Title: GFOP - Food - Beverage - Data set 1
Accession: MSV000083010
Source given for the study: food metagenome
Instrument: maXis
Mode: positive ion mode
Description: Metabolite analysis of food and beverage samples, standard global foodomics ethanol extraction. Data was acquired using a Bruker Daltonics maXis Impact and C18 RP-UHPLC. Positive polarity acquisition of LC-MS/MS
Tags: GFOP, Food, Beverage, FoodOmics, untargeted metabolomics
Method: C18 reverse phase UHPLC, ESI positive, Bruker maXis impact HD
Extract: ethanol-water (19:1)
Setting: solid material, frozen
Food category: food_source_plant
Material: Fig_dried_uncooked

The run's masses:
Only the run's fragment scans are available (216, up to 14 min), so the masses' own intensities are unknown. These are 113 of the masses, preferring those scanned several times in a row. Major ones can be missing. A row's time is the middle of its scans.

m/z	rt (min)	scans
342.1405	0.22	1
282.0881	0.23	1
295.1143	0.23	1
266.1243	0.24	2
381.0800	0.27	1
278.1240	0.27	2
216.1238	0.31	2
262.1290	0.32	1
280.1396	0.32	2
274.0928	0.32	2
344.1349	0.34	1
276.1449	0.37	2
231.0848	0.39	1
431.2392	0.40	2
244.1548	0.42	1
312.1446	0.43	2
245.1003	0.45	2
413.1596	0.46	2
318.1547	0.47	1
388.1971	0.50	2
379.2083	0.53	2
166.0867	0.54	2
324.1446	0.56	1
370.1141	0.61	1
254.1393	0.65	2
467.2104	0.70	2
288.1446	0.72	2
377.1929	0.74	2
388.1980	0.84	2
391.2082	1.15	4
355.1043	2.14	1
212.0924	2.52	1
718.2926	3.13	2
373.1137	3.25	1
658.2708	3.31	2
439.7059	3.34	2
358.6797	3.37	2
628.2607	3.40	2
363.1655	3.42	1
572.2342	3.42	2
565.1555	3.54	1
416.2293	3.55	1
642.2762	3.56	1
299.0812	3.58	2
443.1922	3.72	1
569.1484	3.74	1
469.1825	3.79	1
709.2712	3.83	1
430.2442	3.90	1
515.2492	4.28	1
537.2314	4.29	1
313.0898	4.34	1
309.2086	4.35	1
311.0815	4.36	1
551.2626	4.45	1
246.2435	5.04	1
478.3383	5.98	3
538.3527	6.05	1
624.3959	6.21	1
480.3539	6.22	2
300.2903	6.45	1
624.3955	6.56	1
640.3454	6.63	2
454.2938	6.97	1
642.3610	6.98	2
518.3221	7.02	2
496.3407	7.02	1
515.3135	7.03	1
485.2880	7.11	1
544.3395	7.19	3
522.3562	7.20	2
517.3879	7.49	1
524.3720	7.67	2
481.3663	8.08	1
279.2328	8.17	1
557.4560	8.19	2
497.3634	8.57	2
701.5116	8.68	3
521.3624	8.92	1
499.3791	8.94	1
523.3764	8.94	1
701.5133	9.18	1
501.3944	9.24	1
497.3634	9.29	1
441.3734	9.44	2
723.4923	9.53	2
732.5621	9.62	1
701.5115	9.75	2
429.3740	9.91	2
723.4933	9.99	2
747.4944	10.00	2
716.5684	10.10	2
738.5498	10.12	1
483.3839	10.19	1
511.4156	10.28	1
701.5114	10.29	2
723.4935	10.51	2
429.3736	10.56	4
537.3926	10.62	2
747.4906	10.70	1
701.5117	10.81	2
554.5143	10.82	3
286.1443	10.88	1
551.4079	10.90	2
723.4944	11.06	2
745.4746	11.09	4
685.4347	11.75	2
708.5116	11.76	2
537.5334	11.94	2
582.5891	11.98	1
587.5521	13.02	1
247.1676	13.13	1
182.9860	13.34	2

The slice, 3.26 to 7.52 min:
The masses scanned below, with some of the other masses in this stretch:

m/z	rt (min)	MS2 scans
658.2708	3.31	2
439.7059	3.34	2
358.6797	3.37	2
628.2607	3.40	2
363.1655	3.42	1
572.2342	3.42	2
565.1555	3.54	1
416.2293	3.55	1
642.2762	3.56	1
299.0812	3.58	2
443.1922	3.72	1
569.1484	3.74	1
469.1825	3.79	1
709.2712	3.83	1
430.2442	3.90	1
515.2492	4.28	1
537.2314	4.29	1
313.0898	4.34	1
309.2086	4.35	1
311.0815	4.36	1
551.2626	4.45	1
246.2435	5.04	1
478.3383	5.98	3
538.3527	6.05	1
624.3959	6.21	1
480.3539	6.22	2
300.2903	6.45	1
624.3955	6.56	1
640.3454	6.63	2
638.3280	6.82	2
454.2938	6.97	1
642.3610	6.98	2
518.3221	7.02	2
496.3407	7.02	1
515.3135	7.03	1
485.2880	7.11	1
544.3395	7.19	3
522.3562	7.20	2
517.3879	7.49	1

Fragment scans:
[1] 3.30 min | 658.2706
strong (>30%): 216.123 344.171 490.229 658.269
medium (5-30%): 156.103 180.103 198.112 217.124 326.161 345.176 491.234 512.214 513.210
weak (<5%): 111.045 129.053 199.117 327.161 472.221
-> Precursor loses C6H10O4 to 512.214. Tentative formulas, best first: C30H44NO15+ 0.55. Assuming C30H44NO15+: assigned ions: 512.214 C24H34NO11+, 490.229 C22H36NO11+, 344.171 C16H26NO7+, 327.161 C20H23O4+, 326.161 C16H24NO6+, 216.123 C10H18NO4+, 198.112 C10H16NO3+, 180.103 C10H14NO2+, 156.103 C8H14NO2+, 111.045 C6H7O2+.

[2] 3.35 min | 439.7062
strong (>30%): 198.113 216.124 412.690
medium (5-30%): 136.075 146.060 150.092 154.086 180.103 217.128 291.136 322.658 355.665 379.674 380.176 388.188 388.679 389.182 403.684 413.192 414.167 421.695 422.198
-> Low-mass fragments fit 150.092 C9H12NO+.

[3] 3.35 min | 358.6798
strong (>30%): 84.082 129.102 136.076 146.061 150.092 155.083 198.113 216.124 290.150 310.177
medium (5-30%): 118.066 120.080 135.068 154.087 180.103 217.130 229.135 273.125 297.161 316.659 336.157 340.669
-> Precursor loses H2O to 340.669. Low-mass fragments fit 150.092 C9H12NO+, 118.066 C8H8N+, 84.082 C5H10N+. Often a marker: 84.082 (lysine or pipecolate immonium); isomers are possible.

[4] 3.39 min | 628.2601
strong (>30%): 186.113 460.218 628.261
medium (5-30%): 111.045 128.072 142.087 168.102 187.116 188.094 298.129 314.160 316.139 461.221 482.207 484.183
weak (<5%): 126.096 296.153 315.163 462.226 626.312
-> Tentative composition C28H39N5NaO10+. Another ion of the same compound would help confirm this. (p = 0.57).
Peak formulas, by exact mass:
111.045 = C6H7O2+
128.072 = C6H10NO2+
142.087 = C7H12NO2+
168.102 = C7H12N4O+•
186.113 = C9H16NO3+
188.094 = C9H10N5+
628.261 = C28H39N5NaO10+ precursor

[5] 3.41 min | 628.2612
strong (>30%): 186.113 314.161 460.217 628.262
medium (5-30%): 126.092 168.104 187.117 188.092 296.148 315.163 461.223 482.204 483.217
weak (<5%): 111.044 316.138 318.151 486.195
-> Precursor loses C6H10O4 to 482.204. Low-mass fragments fit 168.104 C9H14NO2+.

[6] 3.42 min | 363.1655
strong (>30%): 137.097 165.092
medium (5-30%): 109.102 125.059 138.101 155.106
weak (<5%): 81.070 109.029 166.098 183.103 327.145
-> Composition C16H27O9+; not identified further. (p = 0.98).
Peak formulas, by exact mass:
81.070 = C6H9+
109.102 = C8H13+
137.097 = C9H13O+
165.092 = C10H13O2+ (C6H14O7 lost)
327.145 = C16H23O7+ (2 H2O lost)

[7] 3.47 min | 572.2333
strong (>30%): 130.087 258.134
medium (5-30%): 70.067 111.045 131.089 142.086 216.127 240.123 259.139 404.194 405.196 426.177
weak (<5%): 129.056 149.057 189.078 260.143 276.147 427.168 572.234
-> Precursor loses C6H10O4 to 426.177. Low-mass fragments fit 111.045 C6H7O2+.

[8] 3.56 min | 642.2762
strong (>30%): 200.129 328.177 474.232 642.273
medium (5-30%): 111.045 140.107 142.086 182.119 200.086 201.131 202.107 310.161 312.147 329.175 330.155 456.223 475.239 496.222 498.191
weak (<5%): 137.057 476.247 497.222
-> Precursor loses C6H10O4 to 496.222. Tentative formulas, best first: C30H44NO14+ 0.76. Assuming C30H44NO14+: fragments: 497.222 C28H33O8+, 496.222 C24H34NO10+, 476.247 C29H34NO5+, 474.232 C29H32NO5+, 456.223 C22H34NO9+, 330.155 C15H24NO7+, 329.175 C20H25O4+, 328.177 C16H26NO6+, 312.147 C15H22NO6+, 310.161 C23H20N+, 202.107 C9H16NO4+, 200.129 C10H18NO3+, 182.119 C10H16NO2+, 111.045 C6H7O2+.

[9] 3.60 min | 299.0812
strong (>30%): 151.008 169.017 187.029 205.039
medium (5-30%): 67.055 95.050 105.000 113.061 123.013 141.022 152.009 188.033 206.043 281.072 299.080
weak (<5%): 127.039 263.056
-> Probably not a sample metabolite as such: calcium adduct ion, CaC12H19O6+. (p = 0.54)

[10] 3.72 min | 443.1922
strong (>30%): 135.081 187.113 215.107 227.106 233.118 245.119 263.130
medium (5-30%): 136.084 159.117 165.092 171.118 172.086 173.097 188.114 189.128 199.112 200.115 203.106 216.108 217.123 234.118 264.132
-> Likely formula C21H30O10 ([M+H]+, ion C21H31O10+). (p = 0.99). Class: Prenol lipids.
Possible structures for C21H30O10 [M+H]+ (probability):
CC(C=CC1(O)C(C)=CC(=O)CC1(C)COC1OC(CO)C(O)C(O)C1O)=CC(=O)O: 0.08
CC(C=CC1(O)C(COC2OC(CO)C(O)C(O)C2O)=CC(=O)CC1(C)C)=CC(=O)O: 0.05
none of these: 0.87
Peak formulas, by exact mass:
135.081 = C9H11O+
159.117 = C12H15+
165.092 = C10H13O2+
171.118 = C13H15+
173.097 = C12H13O+
187.113 = C13H15O+
189.128 = C13H17O+
199.112 = C14H15O+
215.107 = C14H15O2+
217.123 = C14H17O2+
233.118 = C14H17O3+
245.119 = C15H17O3+ (C6H14O7 lost)
263.130 = C15H19O4+ (C6H12O6 lost)

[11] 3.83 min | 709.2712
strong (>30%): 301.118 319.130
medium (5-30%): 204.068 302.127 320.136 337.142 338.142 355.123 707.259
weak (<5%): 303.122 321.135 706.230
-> Tentative composition C32H46NaO16+. Another ion of the same compound would help confirm this.

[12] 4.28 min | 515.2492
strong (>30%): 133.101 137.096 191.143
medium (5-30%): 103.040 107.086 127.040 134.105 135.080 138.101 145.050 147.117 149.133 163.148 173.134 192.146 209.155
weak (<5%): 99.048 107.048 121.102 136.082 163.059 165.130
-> Likely formula C25H38O11 ([M+H]+, ion C25H39O11+). (p = 0.84).
Possible structures for C25H38O11 [M+H]+ (probability):
CC1=CC(=O)CC(C)(C)C1C=CC(C)OC1OC(COC(=O)CC(C)(O)CC(=O)O)C(O)C(O)C1O (in silico): 0.09
CC1=CC(=O)CC(C)(C)C1C=CC(C)OC1OC(CO)C(O)C(OC(=O)CC(C)(O)CC(=O)O)C1O (in silico): 0.07
none of these: 0.84
Peak formulas, by exact mass:
103.040 = C4H7O3+
107.086 = C8H11+
121.102 = C9H13+
127.040 = C6H7O3+
133.101 = C10H13+
135.080 = C9H11O+
137.096 = C9H13O+
145.050 = C6H9O4+
147.117 = C11H15+
149.133 = C11H17+
173.134 = C13H17+
191.143 = C13H19O+
209.155 = C13H21O2+

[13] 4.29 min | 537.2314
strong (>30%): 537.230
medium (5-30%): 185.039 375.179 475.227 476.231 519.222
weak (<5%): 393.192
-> Comes out with scan 12, and together they fit one molecule, C25H38O11, as [M+H]+ there and [M+Na]+ here. So this ion is probably C25H38NaO11+.
Possible structures for C25H38O11 [M+Na]+ (probability):
COC(=O)Cc1cc(O)c(CC=C(C)CCC(O)C(C)(C)O)cc1OC1OC(CO)C(O)C(O)C1O: 0.11
Cinnacasside E, COC(=O)Cc1cc(O)cc(CC=C(C)CCC(O)C(C)(C)O)c1OC1OC(CO)C(O)C(O)C1O: 0.04
none of these: 0.85
Peak formulas, by exact mass:
375.179 = C19H28NaO6+ (C6H10O5 lost)
519.222 = C25H36NaO10+ (H2O lost)
537.230 = C25H38NaO11+ precursor

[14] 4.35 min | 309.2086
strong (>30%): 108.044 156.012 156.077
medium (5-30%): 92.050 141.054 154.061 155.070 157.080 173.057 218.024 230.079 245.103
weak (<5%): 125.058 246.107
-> Tentative composition C18H29O4+. A better scan would help confirm this. Much of the strong signal is not assigned to this ion.

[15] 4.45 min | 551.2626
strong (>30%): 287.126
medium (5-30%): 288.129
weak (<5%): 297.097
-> Tentative composition C30H40NaO8+. (p = 0.79).
Peak formulas, by exact mass:
287.126 = C15H20NaO4+

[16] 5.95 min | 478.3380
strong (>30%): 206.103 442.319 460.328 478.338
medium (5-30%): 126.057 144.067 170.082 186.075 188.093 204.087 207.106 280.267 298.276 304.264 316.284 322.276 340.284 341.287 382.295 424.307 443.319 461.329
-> Likely formula C24H47NO8 ([M+H]+, ion C24H48NO8+). (p = 0.94).
Peak formulas, by exact mass:
144.067 = C6H10NO3+
170.082 = C8H12NO3+
188.093 = C8H14NO4+
204.087 = C8H14NO5+
206.103 = C8H16NO5+
298.276 = C18H36NO2+ (C6H12O6 lost)
424.307 = C24H42NO5+ (3 H2O lost)
442.319 = C24H44NO6+ (2 H2O lost)
460.328 = C24H46NO7+ (H2O lost)
478.338 = C24H48NO8+ precursor

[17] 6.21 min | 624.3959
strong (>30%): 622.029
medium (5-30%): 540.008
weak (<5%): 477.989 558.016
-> Tentative composition C30H58NO12+. Another ion of the same compound would help confirm this. Much of the strong signal is not assigned to this ion.

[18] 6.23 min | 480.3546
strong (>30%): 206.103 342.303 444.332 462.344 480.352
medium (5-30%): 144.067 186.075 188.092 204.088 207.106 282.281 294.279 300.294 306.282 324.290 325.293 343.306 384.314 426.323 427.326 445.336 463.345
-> Likely formula C24H49NO8 ([M+H]+, ion C24H50NO8+). (p = 0.96).
Peak formulas, by exact mass:
144.067 = C6H10NO3+
188.092 = C8H14NO4+
204.088 = C8H14NO5+
206.103 = C8H16NO5+
282.281 = C18H36NO+ (C6H14O7 lost)
342.303 = C20H40NO3+ (C4H10O5 lost)
384.314 = C22H42NO4+
426.323 = C24H44NO5+ (3 H2O lost)
444.332 = C24H46NO6+ (2 H2O lost)
462.344 = C24H48NO7+ (H2O lost)
480.352 = C24H50NO8+ precursor

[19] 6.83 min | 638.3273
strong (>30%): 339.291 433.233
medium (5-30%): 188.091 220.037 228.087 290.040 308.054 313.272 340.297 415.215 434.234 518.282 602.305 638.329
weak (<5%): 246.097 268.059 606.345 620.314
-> Likely formula C27H54NO12P ([M+Na]+, ion C27H54NNaO12P+). (p = 0.83). Class: Glycerophospholipids. Another ion of the same compound would help confirm this.
Peak formulas, by exact mass:
220.037 = C5H12NNaO5P+
228.087 = C10H14NO5+
290.040 = C8H14NNaO7P+
339.291 = C21H39O3+
638.329 = C27H54NNaO12P+ precursor

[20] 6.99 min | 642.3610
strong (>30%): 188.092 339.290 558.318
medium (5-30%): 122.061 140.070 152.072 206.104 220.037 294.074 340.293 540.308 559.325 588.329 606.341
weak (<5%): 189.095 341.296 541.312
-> Low-mass fragments fit 152.072 C8H10NO2+, 122.061 C7H8NO+.

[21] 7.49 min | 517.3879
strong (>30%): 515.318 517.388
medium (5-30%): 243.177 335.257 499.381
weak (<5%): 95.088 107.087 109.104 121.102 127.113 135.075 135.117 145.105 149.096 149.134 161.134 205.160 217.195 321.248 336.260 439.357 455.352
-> Low-mass fragments fit 161.134 C12H17+, 149.134 C11H17+, 135.117 C10H15+, 121.102 C9H13+.

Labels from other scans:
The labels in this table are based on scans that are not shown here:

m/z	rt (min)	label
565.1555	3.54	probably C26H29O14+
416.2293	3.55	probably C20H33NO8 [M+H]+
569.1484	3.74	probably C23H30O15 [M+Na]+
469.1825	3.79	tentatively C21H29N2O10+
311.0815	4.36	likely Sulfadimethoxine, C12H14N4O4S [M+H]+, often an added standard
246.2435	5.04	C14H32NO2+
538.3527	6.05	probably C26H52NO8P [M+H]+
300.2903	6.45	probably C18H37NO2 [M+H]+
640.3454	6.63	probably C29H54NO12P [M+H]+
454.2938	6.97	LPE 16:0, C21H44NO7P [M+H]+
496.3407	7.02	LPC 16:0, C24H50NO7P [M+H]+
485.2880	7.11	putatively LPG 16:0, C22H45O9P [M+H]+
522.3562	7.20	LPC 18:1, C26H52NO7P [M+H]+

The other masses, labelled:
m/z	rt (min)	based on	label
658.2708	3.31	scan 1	unlabelled
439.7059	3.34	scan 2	unlabelled
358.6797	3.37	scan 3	unlabelled
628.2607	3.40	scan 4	tentatively C28H39N5NaO10+
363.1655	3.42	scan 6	C16H27O9+
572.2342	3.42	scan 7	unlabelled
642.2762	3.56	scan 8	unlabelled
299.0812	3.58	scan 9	probably a calcium adduct ion
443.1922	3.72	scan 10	probably C21H30O10 [M+H]+
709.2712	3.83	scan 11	tentatively C32H46NaO16+
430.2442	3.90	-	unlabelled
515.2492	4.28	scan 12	probably C25H38O11 [M+H]+
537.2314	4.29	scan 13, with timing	probably [M+Na]+ of the molecule that gives 515.2492 (C25H38O11)
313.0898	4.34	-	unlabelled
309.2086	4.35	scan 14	tentatively C18H29O4+ (the spectrum may be mixed)
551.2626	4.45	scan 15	tentatively C30H40NaO8+
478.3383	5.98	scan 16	probably C24H47NO8 [M+H]+
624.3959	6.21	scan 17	tentatively C30H58NO12+ (the spectrum may be mixed)
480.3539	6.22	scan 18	probably C24H49NO8 [M+H]+
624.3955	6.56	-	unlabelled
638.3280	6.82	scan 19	probably C27H54NO12P [M+Na]+
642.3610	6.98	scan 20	unlabelled
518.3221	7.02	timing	probably [M+Na]+ of the molecule that gives 496.3407 (LPC 16:0)
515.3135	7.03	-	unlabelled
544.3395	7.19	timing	probably [M+Na]+ of the molecule that gives 522.3562 (LPC 18:1)
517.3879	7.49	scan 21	unlabelled

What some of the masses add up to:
- At 4.28 min, 2 masses probably come from one molecule, C25H38O11: 515.2492 [M+H]+ and 537.2314 [M+Na]+.
- At 7.02 min, 2 masses probably come from one molecule, LPC 16:0 (C24H50NO7P): 496.3407 [M+H]+ and 518.3221 [M+Na]+.
- At 7.20 min, 2 masses probably come from one molecule, LPC 18:1 (C26H52NO7P): 522.3562 [M+H]+ and 544.3395 [M+Na]+.